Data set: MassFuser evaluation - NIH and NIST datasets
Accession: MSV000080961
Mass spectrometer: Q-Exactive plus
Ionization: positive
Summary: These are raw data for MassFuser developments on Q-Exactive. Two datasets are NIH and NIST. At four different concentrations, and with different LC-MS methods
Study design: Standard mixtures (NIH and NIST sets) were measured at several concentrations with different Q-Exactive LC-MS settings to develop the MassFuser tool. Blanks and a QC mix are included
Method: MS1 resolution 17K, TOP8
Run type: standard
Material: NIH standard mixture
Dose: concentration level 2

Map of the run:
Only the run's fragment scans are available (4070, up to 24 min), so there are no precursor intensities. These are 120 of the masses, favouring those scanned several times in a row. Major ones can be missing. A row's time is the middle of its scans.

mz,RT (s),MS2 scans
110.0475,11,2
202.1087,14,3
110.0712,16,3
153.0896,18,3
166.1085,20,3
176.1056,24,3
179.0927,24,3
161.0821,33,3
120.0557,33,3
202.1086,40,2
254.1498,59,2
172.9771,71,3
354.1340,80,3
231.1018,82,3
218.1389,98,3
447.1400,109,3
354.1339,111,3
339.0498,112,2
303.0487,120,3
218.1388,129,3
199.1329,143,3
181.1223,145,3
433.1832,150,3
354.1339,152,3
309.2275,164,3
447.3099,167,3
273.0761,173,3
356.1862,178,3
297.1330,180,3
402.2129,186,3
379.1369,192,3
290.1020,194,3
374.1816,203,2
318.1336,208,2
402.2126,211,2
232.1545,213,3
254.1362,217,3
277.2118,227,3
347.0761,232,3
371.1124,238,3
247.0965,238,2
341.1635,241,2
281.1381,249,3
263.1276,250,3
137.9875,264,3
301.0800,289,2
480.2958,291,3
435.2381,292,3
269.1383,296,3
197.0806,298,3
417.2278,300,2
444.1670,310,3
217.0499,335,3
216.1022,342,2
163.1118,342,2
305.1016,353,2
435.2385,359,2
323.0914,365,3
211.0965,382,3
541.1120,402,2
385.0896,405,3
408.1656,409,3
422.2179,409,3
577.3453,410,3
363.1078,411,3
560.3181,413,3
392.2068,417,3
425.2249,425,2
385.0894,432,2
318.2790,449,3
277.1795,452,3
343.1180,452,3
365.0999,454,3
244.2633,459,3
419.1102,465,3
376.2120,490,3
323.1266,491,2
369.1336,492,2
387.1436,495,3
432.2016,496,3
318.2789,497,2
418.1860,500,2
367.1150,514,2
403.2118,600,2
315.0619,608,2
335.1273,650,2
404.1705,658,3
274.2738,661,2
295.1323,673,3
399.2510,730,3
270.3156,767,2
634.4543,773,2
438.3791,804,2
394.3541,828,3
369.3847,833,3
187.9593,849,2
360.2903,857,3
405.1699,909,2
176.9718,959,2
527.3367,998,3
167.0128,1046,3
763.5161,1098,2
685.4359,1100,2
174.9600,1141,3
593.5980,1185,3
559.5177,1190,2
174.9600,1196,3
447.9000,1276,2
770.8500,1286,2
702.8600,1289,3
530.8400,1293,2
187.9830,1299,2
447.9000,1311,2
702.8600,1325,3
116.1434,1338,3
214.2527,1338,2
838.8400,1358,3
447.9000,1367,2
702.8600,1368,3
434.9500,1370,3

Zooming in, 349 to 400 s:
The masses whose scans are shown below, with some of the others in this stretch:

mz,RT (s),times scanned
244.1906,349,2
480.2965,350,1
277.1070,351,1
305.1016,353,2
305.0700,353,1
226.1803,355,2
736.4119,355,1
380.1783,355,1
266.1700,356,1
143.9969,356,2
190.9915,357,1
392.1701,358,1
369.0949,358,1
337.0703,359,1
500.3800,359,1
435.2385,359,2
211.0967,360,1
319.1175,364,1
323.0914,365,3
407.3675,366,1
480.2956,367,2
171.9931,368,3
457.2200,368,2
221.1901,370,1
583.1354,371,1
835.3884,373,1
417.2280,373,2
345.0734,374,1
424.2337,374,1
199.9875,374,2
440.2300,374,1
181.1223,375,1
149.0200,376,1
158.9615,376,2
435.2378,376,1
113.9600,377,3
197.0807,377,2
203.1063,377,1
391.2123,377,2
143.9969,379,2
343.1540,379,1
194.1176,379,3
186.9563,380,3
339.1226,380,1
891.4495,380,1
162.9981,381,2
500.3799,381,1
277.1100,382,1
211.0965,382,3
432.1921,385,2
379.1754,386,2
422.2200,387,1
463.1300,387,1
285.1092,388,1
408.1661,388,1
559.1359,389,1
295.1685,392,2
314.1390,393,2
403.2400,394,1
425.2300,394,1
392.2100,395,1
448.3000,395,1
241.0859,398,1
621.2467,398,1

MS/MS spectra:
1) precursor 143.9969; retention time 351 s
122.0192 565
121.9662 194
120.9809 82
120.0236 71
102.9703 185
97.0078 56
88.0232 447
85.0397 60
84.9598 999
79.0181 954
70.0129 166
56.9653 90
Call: Low-mass fragments fit 79.0181 C5H3O+.

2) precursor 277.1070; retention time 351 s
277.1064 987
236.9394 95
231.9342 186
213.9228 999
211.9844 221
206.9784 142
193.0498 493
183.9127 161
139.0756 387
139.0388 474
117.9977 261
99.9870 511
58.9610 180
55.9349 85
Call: The ion is C15H17O5+.

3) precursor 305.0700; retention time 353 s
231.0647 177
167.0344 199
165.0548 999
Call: Candidate ion formulas, none certain: C13H13N4O3S+ 0.60. The first would be C13H12N4O3S as [M+H]+.

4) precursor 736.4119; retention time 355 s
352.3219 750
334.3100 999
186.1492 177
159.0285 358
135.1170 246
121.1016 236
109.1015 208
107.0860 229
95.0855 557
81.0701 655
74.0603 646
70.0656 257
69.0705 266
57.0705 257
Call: Ion formula probably C35H62NO15+. Confidence 0.80.
Peak assignments:
m/z 352.3219 C22H42NO2+
m/z 334.3100 C22H40NO+
m/z 186.1492 C10H20NO2+
m/z 159.0285 C6H7O5+
m/z 135.1170 C10H15+
m/z 121.1016 C9H13+
m/z 109.1015 C8H13+
m/z 107.0860 C8H11+
m/z 95.0855 C7H11+
m/z 81.0701 C6H9+
m/z 74.0603 C3H8NO+
m/z 70.0656 C4H8N+
m/z 69.0705 C5H9+
m/z 57.0705 C4H9+

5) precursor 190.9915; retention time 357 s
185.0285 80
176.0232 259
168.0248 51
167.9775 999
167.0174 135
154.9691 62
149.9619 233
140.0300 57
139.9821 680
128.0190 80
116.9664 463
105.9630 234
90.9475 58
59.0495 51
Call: Reads as inorganic or metal-containing ion. Confidence 0.80.

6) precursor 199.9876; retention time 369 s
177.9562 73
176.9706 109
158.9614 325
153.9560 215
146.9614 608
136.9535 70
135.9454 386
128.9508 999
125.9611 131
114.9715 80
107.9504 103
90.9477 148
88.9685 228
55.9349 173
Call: Reads as inorganic or metal-containing ion. Confidence 0.80.

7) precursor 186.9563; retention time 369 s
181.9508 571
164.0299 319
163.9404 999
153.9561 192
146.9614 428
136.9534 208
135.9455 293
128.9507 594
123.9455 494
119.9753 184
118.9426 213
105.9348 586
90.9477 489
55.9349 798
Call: Reads as inorganic or metal-containing ion. Confidence 0.80.

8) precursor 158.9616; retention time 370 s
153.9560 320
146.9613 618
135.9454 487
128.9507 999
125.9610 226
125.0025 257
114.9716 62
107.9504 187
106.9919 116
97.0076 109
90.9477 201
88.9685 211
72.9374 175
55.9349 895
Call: Reads as salt cluster ion. Confidence 0.80.

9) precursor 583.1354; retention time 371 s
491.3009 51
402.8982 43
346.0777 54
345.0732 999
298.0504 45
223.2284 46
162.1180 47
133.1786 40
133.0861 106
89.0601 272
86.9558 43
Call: Low-mass fragments fit 133.0861 C6H13O3+, 89.0601 C4H9O2+. Commonly read as 89.0601 (polyethylene glycol unit), though other structures fit.

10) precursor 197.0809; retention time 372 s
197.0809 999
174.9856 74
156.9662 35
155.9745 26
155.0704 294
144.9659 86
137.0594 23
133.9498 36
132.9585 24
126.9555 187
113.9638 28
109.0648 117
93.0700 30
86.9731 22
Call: Ion C10H13O4+, likely [M+H]+ of C10H12O4; structure open. Confidence 0.80.
Peak assignments:
m/z 197.0809 C10H13O4+ (precursor)
m/z 155.0704 C8H11O3+
m/z 137.0594 C8H9O2+
m/z 109.0648 C7H9O+
m/z 93.0700 C7H9+

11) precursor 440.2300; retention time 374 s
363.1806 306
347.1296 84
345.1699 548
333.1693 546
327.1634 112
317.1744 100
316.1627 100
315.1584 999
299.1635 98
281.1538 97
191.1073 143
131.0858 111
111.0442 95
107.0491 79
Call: Ion formula probably C22H34NO8+. Confidence 0.59.
Peak assignments:
m/z 363.1806 C20H27O6+
m/z 345.1699 C20H25O5+
m/z 333.1693 C19H25O5+
m/z 317.1744 C19H25O4+
m/z 315.1584 C19H23O4+
m/z 299.1635 C19H23O3+
m/z 281.1538 C19H21O2+
m/z 191.1073 C12H15O2+
m/z 131.0858 C10H11+
m/z 111.0442 C6H7O2+
m/z 107.0491 C7H7O+

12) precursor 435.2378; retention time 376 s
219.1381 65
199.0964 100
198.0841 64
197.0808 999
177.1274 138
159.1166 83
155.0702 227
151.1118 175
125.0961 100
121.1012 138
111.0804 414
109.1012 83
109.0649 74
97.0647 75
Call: [M+H]+ of C24H34O7; probably Penicyrone B, COc1c(C)c(C(C)(O)C=C(C)C(O)C(C)=CC2(C)OC(C)C3(C)OC23)oc(=O)c1C or a near isomer. Confidence 0.74.
Peak assignments:
m/z 219.1381 C14H19O2+
m/z 199.0964 C10H15O4+
m/z 197.0808 C10H13O4+
m/z 177.1274 C12H17O+
m/z 159.1166 C12H15+
m/z 155.0702 C8H11O3+
m/z 151.1118 C10H15O+
m/z 125.0961 C8H13O+
m/z 121.1012 C9H13+
m/z 111.0804 C7H11O+
m/z 109.1012 C8H13+
m/z 109.0649 C7H9O+
m/z 97.0647 C6H9O+
Possible structures for C24H34O7 [M+H]+ (probability):
7% Penicyrone B, COc1c(C)c(C(C)(O)C=C(C)C(O)C(C)=CC2(C)OC(C)C3(C)OC23)oc(=O)c1C
6% Verrucosidinol, COc1c(C)c(C(C)(O)C(O)C(C)=CC(C)=CC2(C)OC(C)C3(C)OC23)oc(=O)c1C
87% something else

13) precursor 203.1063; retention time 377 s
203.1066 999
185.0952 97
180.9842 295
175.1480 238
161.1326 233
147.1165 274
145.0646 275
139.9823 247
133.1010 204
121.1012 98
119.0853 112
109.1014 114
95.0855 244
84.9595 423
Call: The ion is C13H15O2+. This scan alone may not settle the call.

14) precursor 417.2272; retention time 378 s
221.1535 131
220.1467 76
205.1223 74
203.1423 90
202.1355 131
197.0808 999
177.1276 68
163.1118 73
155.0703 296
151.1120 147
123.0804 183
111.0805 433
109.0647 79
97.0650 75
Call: Elutes with scan 12, and together they fit one molecule, C24H34O7, as [M+H]+ there and [M+H-H2O]+ here. So this ion is probably C24H33O6+.
Peak assignments:
m/z 221.1535 C14H21O2+
m/z 205.1223 C13H17O2+
m/z 203.1423 C14H19O+
m/z 202.1355 C14H18O+•
m/z 197.0808 C10H13O4+
m/z 177.1276 C12H17O+
m/z 163.1118 C11H15O+
m/z 155.0703 C8H11O3+
m/z 151.1120 C10H15O+
m/z 123.0804 C8H11O+
m/z 111.0805 C7H11O+
m/z 109.0647 C7H9O+
m/z 97.0650 C6H9O+

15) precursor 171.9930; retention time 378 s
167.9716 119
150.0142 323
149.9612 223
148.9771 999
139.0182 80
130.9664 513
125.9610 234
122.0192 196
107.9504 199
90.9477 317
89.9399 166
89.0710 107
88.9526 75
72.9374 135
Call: Reads as inorganic or metal-containing ion. Confidence 0.80.

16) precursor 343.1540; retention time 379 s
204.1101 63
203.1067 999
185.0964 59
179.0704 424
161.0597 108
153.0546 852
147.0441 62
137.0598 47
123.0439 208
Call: The ion is C20H23O5+. Confidence 1.00.
Peak assignments:
m/z 203.1067 C13H15O2+
m/z 185.0964 C13H13O+
m/z 179.0704 C10H11O3+
m/z 161.0597 C10H9O2+
m/z 153.0546 C8H9O3+
m/z 147.0441 C9H7O2+
m/z 137.0598 C8H9O2+
m/z 123.0439 C7H7O2+

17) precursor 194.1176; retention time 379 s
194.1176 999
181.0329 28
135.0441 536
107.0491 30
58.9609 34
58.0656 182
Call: Tentatively (4-carboxyphenyl)methyl-trimethylazanium, C[N+](C)(C)Cc1ccc(C(=O)O)cc1 (C11H16NO2, [M]+). Confidence 0.57.
Peak assignments:
m/z 194.1176 C11H16NO2+ (precursor)
m/z 135.0441 C8H7O2+
m/z 107.0491 C7H7O+
m/z 58.0656 C3H8N+
Possible structures for C11H16NO2 [M]+ (probability):
57% (4-carboxyphenyl)methyl-trimethylazanium, C[N+](C)(C)Cc1ccc(C(=O)O)cc1
6% (3-carboxyphenyl)methyl-trimethylazanium, C[N+](C)(C)Cc1cccc(C(=O)O)c1
37% something else

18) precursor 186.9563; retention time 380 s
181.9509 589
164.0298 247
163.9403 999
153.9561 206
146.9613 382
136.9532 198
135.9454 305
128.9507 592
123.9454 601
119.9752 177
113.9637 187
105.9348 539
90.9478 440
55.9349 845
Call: Reads as inorganic or metal-containing ion. Confidence 0.80.

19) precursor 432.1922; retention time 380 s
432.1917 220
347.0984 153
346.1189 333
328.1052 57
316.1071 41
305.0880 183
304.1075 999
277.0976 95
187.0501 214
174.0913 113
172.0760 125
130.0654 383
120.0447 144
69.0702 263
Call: Tentatively Asterrelenin, C=CC(C)(C)C12CC3(O)C(=O)Nc4ccccc4C(=O)N3C1N(C(C)=O)c1ccccc12 (C25H25N3O4, [M+H]+). Confidence 0.63.
Peak assignments:
m/z 432.1917 C25H26N3O4+ (precursor)
m/z 346.1189 C20H16N3O3+
m/z 316.1071 C19H14N3O2+
m/z 304.1075 C18H14N3O2+
m/z 277.0976 C17H13N2O2+
m/z 187.0501 C10H7N2O2+
m/z 174.0913 C11H12NO+
m/z 172.0760 C11H10NO+
m/z 130.0654 C9H8N+
m/z 120.0447 C7H6NO+
m/z 69.0702 C5H9+
Possible structures for C25H25N3O4 [M+H]+ (probability):
63% Asterrelenin, C=CC(C)(C)C12CC3(O)C(=O)Nc4ccccc4C(=O)N3C1N(C(C)=O)c1ccccc12
3% LL-S490beta, C=CC(C)(C)C12CC3C(=O)Nc4ccccc4C(=O)N3C1N(OC(C)=O)c1ccccc12
34% something else

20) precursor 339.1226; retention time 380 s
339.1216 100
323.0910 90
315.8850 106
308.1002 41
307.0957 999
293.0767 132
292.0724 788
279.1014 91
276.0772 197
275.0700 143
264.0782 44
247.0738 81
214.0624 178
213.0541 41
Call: C20H18O5, [M+H]+: Terphenyllin or an isomer (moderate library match). COc1cc(-c2ccc(O)cc2)c(OC)c(O)c1-c1ccc(O)cc1.
Peak assignments:
m/z 339.1216 C20H19O5+ (precursor)
m/z 307.0957 C19H15O4+
m/z 292.0724 C18H12O4+•
m/z 279.1014 C18H15O3+
m/z 276.0772 C18H12O3+•
m/z 275.0700 C18H11O3+
m/z 214.0624 C13H10O3+•
m/z 213.0541 C13H9O3+

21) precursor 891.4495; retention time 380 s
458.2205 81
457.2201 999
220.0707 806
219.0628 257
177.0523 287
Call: Elutes with scan 12, and together they fit one molecule, C24H34O7, as [M+H]+ there and [2M+Na]+ here. The ion is then C48H68NaO14+.
Peak assignments:
m/z 220.0707 C10H13NaO4+•
m/z 219.0628 C10H12NaO4+
m/z 177.0523 C8H10NaO3+

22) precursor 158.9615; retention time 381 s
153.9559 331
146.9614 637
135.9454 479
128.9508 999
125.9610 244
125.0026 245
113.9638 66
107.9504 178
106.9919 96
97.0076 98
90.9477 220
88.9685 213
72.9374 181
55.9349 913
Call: Reads as salt cluster ion. Confidence 0.80.

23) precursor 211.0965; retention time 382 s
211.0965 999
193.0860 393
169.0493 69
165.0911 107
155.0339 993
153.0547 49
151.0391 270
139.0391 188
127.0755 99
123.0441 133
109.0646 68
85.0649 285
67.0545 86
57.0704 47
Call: Level 3: C11H14O4 | [M+H]+ | phlorisovalerophenone or isomer | CC(C)CC(=O)c1c(O)cc(O)cc1O.
Peak assignments:
m/z 211.0965 C11H15O4+ (precursor)
m/z 193.0860 C11H13O3+
m/z 169.0493 C8H9O4+
m/z 165.0911 C10H13O2+
m/z 155.0339 C7H7O4+
m/z 153.0547 C8H9O3+
m/z 151.0391 C8H7O3+
m/z 139.0391 C7H7O3+
m/z 127.0755 C7H11O2+
m/z 123.0441 C7H7O2+
m/z 109.0646 C7H9O+

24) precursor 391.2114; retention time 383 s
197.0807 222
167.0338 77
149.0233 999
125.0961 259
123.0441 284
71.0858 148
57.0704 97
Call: The ion is C22H31O6+. Confidence 0.99.
Peak assignments:
m/z 197.0807 C10H13O4+
m/z 167.0338 C8H7O4+
m/z 149.0233 C8H5O3+
m/z 125.0961 C8H13O+
m/z 123.0441 C7H7O2+
m/z 71.0858 C5H11+
m/z 57.0704 C4H9+

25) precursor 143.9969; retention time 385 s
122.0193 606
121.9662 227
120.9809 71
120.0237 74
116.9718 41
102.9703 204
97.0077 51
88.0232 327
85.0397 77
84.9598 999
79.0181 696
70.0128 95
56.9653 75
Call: Low-mass fragments fit 79.0181 C5H3O+.

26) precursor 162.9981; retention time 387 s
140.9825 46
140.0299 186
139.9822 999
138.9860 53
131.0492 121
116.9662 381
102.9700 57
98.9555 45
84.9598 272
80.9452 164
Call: Reads as inorganic or metal-containing ion. Confidence 0.80.

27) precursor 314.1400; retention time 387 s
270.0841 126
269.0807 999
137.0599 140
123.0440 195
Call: Candidate ion formulas, none certain: C18H20NO4+ 0.53. The first would be C18H19NO4 as [M+H]+. Under C18H20NO4+: assigned ions: 269.0807 C16H13O4+, 137.0599 C8H9O2+, 123.0440 C7H7O2+.

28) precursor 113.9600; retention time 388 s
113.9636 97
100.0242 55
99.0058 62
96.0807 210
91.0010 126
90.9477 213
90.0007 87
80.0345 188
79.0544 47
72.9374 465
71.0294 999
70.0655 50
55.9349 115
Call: No annotation.

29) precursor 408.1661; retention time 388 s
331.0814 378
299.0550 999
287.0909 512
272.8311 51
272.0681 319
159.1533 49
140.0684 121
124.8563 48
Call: Ion C20H26NO8+, likely [M+NH4]+ of C20H22O8; structure open. Confidence 0.97.
Peak assignments:
m/z 331.0814 C17H15O7+
m/z 287.0909 C16H15O5+
m/z 272.0681 C15H12O5+•
Possible structures for C20H22O8 [M+NH4]+ (probability):
20% CCCOC(=O)c1c(O)cc(C)cc1Oc1c(OC)cc(O)cc1C(=O)OC (in silico)
80% something else

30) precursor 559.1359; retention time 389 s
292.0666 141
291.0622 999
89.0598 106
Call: The ion is C32H24NaO8+. Confidence 0.94.
Peak assignments:
m/z 291.0622 C16H12NaO4+

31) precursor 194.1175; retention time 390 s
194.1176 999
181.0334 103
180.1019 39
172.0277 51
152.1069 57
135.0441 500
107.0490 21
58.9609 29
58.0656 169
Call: Tentatively (4-carboxyphenyl)methyl-trimethylazanium, C[N+](C)(C)Cc1ccc(C(=O)O)cc1 (C11H16NO2, [M]+). Confidence 0.55.
Peak assignments:
m/z 194.1176 C11H16NO2+ (precursor)
m/z 180.1019 C10H14NO2+
m/z 152.1069 C9H14NO+
m/z 135.0441 C8H7O2+
m/z 107.0490 C7H7O+
m/z 58.0656 C3H8N+
Possible structures for C11H16NO2 [M]+ (probability):
55% (4-carboxyphenyl)methyl-trimethylazanium, C[N+](C)(C)Cc1ccc(C(=O)O)cc1
6% (3-carboxyphenyl)methyl-trimethylazanium, C[N+](C)(C)Cc1cccc(C(=O)O)c1
39% something else

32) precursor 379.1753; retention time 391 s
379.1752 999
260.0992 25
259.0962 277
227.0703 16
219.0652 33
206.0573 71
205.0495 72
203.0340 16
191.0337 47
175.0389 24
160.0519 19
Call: C20H26O7, [M+H]+: [2,3-dihydroxy-1-(7-methoxy-2-oxochromen-6-yl)-3-methylbutyl] 3-methylbutanoate [IIN-based: Match] or an isomer (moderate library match). COc1cc2oc(=O)ccc2cc1C(OC(=O)CC(C)C)C(O)C(C)(C)O The isomer [1,3-dihydroxy-1-(7-methoxy-2-oxochromen-6-yl)-3-methylbutan-2-yl] 3-methylbutanoate (COc1cc2oc(=O)ccc2cc1C(O)C(OC(=O)CC(C)C)C(C)(C)O) fits about as well.
Peak assignments:
m/z 379.1752 C20H27O7+ (precursor)
m/z 259.0962 C15H15O4+
m/z 219.0652 C12H11O4+
m/z 206.0573 C11H10O4+•
m/z 205.0495 C11H9O4+
m/z 203.0340 C11H7O4+
m/z 191.0337 C10H7O4+
m/z 175.0389 C10H7O3+

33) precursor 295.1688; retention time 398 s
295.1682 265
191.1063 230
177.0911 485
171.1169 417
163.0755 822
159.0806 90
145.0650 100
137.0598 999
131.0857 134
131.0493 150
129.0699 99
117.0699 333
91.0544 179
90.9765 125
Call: The ion is C20H23O2+. Confidence 1.00.
Peak assignments:
m/z 295.1682 C20H23O2+ (precursor)
m/z 191.1063 C12H15O2+
m/z 177.0911 C11H13O2+
m/z 171.1169 C13H15+
m/z 163.0755 C10H11O2+
m/z 159.0806 C11H11O+
m/z 145.0650 C10H9O+
m/z 137.0598 C8H9O2+
m/z 131.0857 C10H11+
m/z 131.0493 C9H7O+
m/z 129.0699 C10H9+
m/z 117.0699 C9H9+
m/z 91.0544 C7H7+
Possible structures (probability):
13% COc1cc(CCC(O)CC=CCc2ccccc2)ccc1O as [M+H-H2O]+ (in silico)
6% 1-(4-hydroxy-3-methoxyphenyl)-7-phenylheptane-3,5-diol, COc1cc(CCC(O)CC(O)CCc2ccccc2)ccc1O as [M+H-2H2O]+
81% something else

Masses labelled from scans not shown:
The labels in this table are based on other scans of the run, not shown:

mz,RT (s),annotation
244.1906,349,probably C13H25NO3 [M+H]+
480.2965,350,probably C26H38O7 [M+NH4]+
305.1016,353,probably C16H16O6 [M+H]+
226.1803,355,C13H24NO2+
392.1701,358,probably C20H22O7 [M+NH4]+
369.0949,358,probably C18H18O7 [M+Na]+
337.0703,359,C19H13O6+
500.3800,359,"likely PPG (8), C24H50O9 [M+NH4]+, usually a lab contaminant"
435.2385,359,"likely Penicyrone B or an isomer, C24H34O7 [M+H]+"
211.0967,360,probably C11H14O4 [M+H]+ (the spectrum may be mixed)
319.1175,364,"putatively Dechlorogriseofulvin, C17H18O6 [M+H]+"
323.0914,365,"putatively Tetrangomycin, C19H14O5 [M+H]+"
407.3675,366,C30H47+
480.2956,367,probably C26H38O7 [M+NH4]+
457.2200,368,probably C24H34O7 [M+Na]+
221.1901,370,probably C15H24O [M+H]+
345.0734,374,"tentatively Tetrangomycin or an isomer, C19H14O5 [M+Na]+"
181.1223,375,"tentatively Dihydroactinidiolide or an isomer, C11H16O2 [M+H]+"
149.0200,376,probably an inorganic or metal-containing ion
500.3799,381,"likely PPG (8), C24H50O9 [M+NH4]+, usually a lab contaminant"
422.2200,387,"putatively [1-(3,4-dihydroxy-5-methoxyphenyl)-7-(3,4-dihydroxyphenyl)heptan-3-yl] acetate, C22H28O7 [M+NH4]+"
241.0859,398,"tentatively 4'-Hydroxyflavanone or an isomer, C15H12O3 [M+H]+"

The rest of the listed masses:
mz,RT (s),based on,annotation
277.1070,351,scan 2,probably C15H17O5+
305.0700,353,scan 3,unknown
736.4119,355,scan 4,tentatively C35H62NO15+
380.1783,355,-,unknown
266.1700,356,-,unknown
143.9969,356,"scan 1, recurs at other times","unknown (perhaps background, or a peak's tail)"
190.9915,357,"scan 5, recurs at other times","probably an inorganic or metal-containing ion (perhaps background, or a peak's tail)"
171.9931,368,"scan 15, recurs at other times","probably an inorganic or metal-containing ion (perhaps background, or a peak's tail)"
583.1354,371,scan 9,unknown
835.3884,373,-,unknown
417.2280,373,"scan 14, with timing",probably [M+H-H2O]+ of the molecule that gives 435.2378 (likely Penicyrone B or an isomer)
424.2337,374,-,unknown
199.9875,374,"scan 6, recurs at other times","probably an inorganic or metal-containing ion (perhaps background, or a peak's tail)"
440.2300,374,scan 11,tentatively C22H34NO8+
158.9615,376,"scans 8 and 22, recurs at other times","probably a salt cluster ion (perhaps background, or a peak's tail)"
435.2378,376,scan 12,"likely Penicyrone B or an isomer, C24H34O7 [M+H]+"
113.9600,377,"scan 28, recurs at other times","unknown (perhaps background, or a peak's tail)"
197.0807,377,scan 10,probably C10H12O4 [M+H]+
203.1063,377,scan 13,probably C13H15O2+
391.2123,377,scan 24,C22H31O6+
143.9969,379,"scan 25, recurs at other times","unknown (perhaps background, or a peak's tail)"
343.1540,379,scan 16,C20H23O5+
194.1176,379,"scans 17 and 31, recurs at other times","tentatively (4-carboxyphenyl)methyl-trimethylazanium, C11H16NO2 [M]+, usually a lab contaminant (perhaps background, or a peak's tail)"
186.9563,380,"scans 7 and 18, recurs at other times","probably an inorganic or metal-containing ion (perhaps background, or a peak's tail)"
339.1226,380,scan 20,"tentatively Terphenyllin or an isomer, C20H18O5 [M+H]+"
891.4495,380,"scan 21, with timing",probably [2M+Na]+ of the molecule that gives 435.2378 (likely Penicyrone B or an isomer)
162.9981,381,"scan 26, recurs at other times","probably an inorganic or metal-containing ion (perhaps background, or a peak's tail)"
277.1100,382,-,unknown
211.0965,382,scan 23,"tentatively phlorisovalerophenone or an isomer, C11H14O4 [M+H]+"
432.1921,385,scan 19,"tentatively Asterrelenin, C25H25N3O4 [M+H]+"
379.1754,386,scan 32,"tentatively [2,3-dihydroxy-1-(7-methoxy-2-oxochromen-6-yl)-3-methylbutyl] 3-methylbutanoate [IIN-based: Match] or an isomer, C20H26O7 [M+H]+"
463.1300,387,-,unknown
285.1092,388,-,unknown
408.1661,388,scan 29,probably C20H22O8 [M+NH4]+
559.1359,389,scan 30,C32H24NaO8+
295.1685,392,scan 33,C20H23O2+
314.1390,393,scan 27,unknown
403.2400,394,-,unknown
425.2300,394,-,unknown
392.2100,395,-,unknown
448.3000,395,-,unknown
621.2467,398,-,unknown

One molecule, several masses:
- At 376 s, 3 masses probably come from one molecule, likely Penicyrone B or an isomer (C24H34O7): 435.2378 [M+H]+, 417.2280 [M+H-H2O]+ and 891.4495 [2M+Na]+.